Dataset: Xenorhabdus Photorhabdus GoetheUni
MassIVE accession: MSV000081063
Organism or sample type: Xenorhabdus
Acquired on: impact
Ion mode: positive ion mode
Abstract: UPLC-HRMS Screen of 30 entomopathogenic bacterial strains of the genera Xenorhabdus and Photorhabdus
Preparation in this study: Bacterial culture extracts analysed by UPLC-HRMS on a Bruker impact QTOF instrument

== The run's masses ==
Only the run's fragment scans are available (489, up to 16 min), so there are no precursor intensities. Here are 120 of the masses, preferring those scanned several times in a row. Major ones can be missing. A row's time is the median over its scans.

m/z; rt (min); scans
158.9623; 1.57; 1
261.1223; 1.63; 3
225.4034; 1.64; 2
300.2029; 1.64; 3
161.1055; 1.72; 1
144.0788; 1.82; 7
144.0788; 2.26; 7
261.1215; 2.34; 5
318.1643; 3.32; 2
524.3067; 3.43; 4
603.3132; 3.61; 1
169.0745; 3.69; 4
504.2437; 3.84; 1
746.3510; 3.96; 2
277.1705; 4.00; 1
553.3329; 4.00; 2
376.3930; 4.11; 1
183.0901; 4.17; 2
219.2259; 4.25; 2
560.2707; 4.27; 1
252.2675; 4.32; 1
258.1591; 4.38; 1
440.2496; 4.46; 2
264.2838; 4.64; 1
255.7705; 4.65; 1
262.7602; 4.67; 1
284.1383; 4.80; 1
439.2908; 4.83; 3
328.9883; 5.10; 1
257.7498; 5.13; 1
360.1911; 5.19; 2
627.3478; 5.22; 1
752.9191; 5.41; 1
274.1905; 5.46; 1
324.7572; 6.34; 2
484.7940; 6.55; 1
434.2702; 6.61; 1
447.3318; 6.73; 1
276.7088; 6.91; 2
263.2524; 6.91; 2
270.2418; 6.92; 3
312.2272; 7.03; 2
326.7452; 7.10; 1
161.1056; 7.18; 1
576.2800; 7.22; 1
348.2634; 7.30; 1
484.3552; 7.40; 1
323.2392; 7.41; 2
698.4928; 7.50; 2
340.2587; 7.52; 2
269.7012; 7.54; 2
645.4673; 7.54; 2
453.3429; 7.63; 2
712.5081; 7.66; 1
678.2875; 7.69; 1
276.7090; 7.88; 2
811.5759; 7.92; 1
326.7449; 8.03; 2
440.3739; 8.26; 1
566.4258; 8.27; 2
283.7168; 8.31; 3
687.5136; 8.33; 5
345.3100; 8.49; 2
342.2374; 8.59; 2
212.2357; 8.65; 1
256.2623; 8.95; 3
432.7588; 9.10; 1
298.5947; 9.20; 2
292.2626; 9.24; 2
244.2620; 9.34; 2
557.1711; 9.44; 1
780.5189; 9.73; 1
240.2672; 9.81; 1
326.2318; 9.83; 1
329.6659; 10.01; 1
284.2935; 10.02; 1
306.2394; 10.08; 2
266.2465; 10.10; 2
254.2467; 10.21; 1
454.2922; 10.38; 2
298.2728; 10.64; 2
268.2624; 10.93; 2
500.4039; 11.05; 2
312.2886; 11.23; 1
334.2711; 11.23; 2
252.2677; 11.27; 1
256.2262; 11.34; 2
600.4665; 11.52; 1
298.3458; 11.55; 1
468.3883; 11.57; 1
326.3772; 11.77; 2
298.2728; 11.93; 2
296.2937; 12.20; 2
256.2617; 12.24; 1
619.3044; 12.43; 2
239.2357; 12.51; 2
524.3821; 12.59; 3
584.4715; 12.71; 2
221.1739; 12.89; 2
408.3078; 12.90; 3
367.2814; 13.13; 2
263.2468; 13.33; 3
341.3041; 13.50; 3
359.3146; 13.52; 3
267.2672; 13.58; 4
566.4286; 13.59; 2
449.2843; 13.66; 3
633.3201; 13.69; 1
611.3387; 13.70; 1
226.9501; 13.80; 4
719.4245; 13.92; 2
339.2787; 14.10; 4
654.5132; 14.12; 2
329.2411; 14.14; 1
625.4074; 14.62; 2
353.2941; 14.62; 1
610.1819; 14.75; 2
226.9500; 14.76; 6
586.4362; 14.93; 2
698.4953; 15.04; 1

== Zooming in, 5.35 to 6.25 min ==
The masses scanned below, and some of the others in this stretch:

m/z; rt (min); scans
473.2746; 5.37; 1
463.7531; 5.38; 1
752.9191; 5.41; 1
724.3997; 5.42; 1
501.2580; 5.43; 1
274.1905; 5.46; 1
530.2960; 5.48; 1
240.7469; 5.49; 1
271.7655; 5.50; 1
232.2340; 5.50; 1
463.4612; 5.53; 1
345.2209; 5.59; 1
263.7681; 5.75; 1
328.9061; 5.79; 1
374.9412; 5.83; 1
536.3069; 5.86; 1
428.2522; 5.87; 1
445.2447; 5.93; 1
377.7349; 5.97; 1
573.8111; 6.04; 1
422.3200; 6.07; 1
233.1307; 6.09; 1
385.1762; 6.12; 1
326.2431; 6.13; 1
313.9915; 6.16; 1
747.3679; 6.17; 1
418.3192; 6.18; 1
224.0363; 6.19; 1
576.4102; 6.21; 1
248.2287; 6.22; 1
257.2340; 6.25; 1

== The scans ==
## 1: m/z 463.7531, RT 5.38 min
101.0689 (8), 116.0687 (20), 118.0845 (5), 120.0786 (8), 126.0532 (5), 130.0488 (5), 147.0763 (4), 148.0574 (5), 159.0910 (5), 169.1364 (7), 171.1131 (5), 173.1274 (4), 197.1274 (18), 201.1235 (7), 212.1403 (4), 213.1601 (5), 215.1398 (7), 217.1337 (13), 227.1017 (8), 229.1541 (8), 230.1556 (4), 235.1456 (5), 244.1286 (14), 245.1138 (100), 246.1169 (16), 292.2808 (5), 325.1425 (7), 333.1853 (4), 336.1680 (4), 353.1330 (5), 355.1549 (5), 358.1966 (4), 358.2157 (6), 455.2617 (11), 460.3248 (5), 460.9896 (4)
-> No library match. No confident formula. By mass alone: 116.0687 C5H10NO2+, 101.0689 C4H9N2O+.

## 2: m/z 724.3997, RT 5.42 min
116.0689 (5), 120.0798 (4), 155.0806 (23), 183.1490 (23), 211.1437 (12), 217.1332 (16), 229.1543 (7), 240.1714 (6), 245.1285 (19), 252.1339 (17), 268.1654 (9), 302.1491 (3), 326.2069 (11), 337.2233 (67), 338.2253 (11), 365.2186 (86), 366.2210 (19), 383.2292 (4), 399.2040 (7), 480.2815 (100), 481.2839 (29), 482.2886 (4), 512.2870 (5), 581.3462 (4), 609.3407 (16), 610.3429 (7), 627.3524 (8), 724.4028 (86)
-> Likely formula C37H53N7O8 ([M+H]+, ion C37H54N7O8+). Estimated probability 0.99.
Candidates for C37H53N7O8 [M+H]+, with the chance of each:
- 15% CCC(C)C(NC(=O)C1CCCN1C(=O)CNC(=O)C1CCCN1C(=O)C(Cc1ccccc1)NC(=O)C1CCCN1)C(=O)N1CCCC1C(=O)O (in silico)
- 3% CC(C)CC(NC(=O)C1CCCN1C(=O)CNC(=O)C1CCCN1C(=O)C(Cc1ccccc1)NC(=O)C1CCCN1)C(=O)N1CCCC1C(=O)O (in silico)
- 82% something else
Peak assignments:
- 724.4028 C37H54N7O8+ precursor
- 399.2040 C26H27N2O2+
- 240.1714 C17H22N+
- 217.1332 C13H17N2O+
- 183.1490 C10H19N2O+
- 155.0806 C7H11N2O2+
- 120.0798 C8H10N+
- 116.0689 C5H10NO2+

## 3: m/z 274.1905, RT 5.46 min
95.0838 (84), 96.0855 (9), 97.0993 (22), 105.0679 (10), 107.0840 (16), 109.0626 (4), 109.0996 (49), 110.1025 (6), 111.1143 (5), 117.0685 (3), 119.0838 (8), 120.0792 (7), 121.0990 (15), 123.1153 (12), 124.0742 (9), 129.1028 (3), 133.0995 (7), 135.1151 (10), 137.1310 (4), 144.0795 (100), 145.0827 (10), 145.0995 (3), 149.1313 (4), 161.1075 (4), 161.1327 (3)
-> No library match. Formula candidates: C16H24N3O+ 0.32. By mass alone: 111.1143 C8H15+, 97.0993 C7H13+.

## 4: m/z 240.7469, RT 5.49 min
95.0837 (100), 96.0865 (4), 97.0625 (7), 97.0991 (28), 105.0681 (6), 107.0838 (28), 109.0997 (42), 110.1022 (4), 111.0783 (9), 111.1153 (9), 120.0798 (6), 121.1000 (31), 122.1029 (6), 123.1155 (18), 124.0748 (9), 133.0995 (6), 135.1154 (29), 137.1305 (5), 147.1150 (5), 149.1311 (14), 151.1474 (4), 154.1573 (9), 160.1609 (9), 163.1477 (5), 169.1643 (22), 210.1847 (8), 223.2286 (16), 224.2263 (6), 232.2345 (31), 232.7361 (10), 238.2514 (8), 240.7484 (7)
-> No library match. No confident formula.

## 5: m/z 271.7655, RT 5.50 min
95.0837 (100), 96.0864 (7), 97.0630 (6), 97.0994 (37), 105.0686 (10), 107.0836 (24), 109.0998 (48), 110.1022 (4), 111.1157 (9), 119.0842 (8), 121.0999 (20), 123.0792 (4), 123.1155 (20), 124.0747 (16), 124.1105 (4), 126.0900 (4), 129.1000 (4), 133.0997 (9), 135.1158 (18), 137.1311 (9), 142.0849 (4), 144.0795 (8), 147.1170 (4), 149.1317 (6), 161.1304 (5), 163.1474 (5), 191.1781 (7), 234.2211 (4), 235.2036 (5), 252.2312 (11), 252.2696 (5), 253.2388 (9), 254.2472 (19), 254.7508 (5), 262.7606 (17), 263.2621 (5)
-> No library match. No confident formula.

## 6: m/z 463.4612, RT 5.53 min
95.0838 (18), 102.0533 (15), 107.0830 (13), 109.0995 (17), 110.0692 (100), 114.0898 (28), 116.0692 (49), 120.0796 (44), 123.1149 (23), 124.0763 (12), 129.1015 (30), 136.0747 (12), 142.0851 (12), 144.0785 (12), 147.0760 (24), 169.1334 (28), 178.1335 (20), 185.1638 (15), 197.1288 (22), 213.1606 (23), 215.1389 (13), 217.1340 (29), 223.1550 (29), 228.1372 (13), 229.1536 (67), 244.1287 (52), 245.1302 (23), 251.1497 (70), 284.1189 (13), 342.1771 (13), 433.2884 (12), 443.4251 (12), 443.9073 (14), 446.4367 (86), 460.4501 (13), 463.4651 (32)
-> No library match. No confident formula. By mass alone: 124.0763 C7H10NO+, 116.0692 C5H10NO2+, 102.0533 C4H8NO2+.

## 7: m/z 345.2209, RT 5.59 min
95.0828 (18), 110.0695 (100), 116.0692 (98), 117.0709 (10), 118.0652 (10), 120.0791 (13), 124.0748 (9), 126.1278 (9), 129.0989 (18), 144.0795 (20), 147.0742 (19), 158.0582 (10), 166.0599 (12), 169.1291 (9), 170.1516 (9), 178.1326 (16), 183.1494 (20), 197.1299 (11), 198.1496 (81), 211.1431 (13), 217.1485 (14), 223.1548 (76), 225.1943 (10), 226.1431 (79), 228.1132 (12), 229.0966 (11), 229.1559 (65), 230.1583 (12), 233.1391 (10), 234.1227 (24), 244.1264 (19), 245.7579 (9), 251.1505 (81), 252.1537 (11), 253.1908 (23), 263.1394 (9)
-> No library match. No confident formula. By mass alone: 126.1278 C8H16N+, 116.0692 C5H10NO2+.

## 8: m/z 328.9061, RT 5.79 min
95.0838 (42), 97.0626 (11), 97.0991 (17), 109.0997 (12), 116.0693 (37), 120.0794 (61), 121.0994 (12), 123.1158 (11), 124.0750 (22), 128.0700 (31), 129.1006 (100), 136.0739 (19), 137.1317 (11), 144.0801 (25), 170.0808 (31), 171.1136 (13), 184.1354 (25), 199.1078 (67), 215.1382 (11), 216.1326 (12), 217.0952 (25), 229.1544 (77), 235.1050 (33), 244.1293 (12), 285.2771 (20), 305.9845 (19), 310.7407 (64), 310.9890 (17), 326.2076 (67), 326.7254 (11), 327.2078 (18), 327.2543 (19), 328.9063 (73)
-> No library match. No confident formula. By mass alone: 116.0693 C5H10NO2+, 97.0991 C7H13+.

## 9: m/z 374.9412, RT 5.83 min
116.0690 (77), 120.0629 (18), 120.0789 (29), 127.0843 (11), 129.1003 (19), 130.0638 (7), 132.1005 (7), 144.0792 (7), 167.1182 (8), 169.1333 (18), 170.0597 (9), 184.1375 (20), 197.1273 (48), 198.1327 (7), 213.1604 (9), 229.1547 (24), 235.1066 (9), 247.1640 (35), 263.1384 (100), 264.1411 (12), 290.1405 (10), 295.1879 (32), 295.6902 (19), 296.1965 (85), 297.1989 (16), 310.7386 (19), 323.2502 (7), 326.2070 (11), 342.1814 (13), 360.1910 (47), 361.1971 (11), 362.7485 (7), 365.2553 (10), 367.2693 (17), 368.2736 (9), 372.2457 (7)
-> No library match. No confident formula. By mass alone: 167.1182 C9H15N2O+, 120.0629 C4H10NO3+, 116.0690 C5H10NO2+.

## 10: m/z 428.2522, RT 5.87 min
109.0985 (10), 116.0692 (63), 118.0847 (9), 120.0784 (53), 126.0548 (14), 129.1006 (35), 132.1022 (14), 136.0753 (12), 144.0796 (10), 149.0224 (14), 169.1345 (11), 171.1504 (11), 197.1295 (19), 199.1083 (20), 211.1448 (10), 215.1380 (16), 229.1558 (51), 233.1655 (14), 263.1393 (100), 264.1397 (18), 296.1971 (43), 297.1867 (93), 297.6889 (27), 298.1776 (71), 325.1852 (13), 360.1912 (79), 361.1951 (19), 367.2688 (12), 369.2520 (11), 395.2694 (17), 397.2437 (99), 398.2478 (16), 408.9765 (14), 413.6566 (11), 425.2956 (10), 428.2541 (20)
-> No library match. No confident formula. Losses from the precursor: C5H8 to 360.1912. By mass alone: 132.1022 C6H14NO2+, 118.0847 C5H12NO2+, 116.0692 C5H10NO2+.

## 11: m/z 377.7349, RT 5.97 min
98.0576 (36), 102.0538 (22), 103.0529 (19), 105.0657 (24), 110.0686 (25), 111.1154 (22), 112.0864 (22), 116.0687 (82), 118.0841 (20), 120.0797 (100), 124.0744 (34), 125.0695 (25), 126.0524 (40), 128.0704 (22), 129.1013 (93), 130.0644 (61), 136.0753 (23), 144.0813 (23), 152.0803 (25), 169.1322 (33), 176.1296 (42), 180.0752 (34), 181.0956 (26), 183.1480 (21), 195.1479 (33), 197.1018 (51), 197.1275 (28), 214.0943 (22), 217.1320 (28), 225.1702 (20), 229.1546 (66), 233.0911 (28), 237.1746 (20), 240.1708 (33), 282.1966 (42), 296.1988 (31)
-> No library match. No confident formula. By mass alone: 130.0644 C9H8N+, 118.0841 C5H12NO2+, 116.0687 C5H10NO2+, 111.1154 C8H15+, 102.0538 C4H8NO2+. Often a marker: 130.0644 (indole methylene); isomers are possible.

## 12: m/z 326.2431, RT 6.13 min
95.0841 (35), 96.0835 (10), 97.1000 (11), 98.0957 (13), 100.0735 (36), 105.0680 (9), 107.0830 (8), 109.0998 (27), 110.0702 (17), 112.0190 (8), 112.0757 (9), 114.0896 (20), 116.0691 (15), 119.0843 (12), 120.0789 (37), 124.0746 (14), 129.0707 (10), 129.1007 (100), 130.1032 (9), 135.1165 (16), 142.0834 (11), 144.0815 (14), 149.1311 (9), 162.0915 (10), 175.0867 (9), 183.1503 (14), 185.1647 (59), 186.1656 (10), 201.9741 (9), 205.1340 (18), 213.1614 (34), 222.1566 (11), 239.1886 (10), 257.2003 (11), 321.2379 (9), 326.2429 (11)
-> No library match. Formula candidates: C17H32N3O3+ 0.28. By mass alone: 135.1165 C10H15+, 116.0691 C5H10NO2+, 98.0957 C6H12N+, 97.1000 C7H13+.

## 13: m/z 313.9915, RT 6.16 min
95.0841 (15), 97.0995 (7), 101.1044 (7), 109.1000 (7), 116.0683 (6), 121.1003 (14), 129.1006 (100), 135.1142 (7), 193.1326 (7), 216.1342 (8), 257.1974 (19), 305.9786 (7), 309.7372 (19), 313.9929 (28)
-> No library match. No confident formula. By mass alone: 97.0995 C7H13+.

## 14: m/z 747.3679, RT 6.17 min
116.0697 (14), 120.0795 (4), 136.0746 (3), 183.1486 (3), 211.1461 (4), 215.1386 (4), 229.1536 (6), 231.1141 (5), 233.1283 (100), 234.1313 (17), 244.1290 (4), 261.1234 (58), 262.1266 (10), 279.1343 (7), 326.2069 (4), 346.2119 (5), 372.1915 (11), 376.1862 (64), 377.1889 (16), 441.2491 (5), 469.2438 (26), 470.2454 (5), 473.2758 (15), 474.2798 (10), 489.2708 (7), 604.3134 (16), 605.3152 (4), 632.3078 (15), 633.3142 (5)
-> Likely formula C39H50N6O9 ([M+H]+, ion C39H51N6O9+). Estimated probability 0.95. Likely class: Polypeptides.
Candidates for C39H50N6O9 [M+H]+, with the chance of each:
- 18% CC(C)CC(NC(=O)C(Cc1ccccc1)NC(=O)C1CCC(=O)N1)C(=O)N1CCCC1C(=O)NC(Cc1ccc(O)cc1)C(=O)N1CCCC1C(=O)O (in silico)
- 82% something else
Peak assignments:
- 632.3078 C34H42N5O7+
- 231.1141 C18H15+
- 229.1536 C11H21N2O3+
- 211.1461 C16H19+
- 120.0795 C8H10N+
- 116.0697 C5H10NO2+

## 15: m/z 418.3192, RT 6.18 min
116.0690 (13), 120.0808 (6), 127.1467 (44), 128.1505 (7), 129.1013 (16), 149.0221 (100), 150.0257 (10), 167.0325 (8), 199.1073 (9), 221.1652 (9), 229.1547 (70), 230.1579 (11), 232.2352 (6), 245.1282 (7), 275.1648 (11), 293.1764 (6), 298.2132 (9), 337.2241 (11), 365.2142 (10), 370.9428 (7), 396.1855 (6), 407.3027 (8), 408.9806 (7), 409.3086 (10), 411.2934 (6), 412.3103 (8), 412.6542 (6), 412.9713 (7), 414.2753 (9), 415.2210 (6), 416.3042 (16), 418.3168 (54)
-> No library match. No confident formula. By mass alone: 127.1467 C9H19+, 116.0690 C5H10NO2+.

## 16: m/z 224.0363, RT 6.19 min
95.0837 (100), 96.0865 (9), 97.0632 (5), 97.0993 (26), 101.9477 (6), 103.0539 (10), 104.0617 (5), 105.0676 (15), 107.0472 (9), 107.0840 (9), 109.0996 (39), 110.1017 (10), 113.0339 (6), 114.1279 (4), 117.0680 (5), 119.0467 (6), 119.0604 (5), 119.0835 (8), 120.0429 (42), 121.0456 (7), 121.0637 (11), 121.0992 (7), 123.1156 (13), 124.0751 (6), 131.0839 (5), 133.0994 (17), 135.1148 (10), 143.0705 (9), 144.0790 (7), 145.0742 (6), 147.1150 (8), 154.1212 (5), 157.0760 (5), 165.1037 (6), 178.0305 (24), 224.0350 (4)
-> Ion formula C10H10NO3S+; adduct and structure open. This scan alone may not settle the call. Much of the strong signal is not assigned to this ion.

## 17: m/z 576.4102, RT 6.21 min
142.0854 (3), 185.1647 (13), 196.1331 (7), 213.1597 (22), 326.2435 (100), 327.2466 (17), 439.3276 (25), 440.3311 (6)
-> Likely formula C31H53N5O5 ([M+H]+, ion C31H54N5O5+). Estimated probability 0.79.
Candidates for C31H53N5O5 [M+H]+, with the chance of each:
- 22% CNC(C(=O)NC(C(=O)N(C)C(C(=O)N(C)C(C(=O)NCCc1ccc(O)cc1)C(C)C)C(C)C)C(C)C)C(C)C
- 6% CNC(C(=O)NC(C(=O)N(C)C(C(=O)N(C)C(C(=O)NCCc1ccccc1O)C(C)C)C(C)C)C(C)C)C(C)C (in silico)
- 72% something else
Peak assignments:
- 196.1331 C11H18NO2+
- 185.1647 C10H21N2O+

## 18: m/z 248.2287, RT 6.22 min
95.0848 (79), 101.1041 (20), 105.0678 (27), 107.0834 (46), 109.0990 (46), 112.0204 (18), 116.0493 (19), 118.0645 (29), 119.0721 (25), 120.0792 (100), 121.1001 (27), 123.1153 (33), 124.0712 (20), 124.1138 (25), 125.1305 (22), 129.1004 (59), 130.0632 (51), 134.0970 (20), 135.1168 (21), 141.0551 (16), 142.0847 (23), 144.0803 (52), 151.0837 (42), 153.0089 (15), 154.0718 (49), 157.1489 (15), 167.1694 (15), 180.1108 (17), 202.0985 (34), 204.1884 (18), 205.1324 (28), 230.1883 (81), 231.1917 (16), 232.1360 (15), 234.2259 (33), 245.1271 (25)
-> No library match. No confident formula.

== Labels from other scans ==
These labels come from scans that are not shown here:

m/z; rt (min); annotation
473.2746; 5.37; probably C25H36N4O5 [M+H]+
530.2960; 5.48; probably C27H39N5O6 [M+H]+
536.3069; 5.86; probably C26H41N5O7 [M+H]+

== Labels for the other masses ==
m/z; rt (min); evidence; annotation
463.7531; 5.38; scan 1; unlabelled
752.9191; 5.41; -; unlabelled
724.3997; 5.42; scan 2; probably C37H53N7O8 [M+H]+
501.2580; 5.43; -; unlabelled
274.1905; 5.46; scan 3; unlabelled
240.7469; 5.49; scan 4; unlabelled
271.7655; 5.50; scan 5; unlabelled
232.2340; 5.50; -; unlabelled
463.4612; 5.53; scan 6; unlabelled
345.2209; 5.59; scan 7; unlabelled
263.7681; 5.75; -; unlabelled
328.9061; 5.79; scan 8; unlabelled
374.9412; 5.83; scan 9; unlabelled
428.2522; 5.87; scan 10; unlabelled
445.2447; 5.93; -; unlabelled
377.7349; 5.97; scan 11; unlabelled
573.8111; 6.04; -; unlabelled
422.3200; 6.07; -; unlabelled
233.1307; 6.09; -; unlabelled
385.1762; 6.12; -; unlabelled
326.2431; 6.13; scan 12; unlabelled
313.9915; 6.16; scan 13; unlabelled
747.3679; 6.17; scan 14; probably C39H50N6O9 [M+H]+
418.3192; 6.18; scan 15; unlabelled
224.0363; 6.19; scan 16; probably C10H10NO3S+ (the spectrum may be mixed)
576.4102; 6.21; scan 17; probably C31H53N5O5 [M+H]+
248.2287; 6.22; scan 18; unlabelled
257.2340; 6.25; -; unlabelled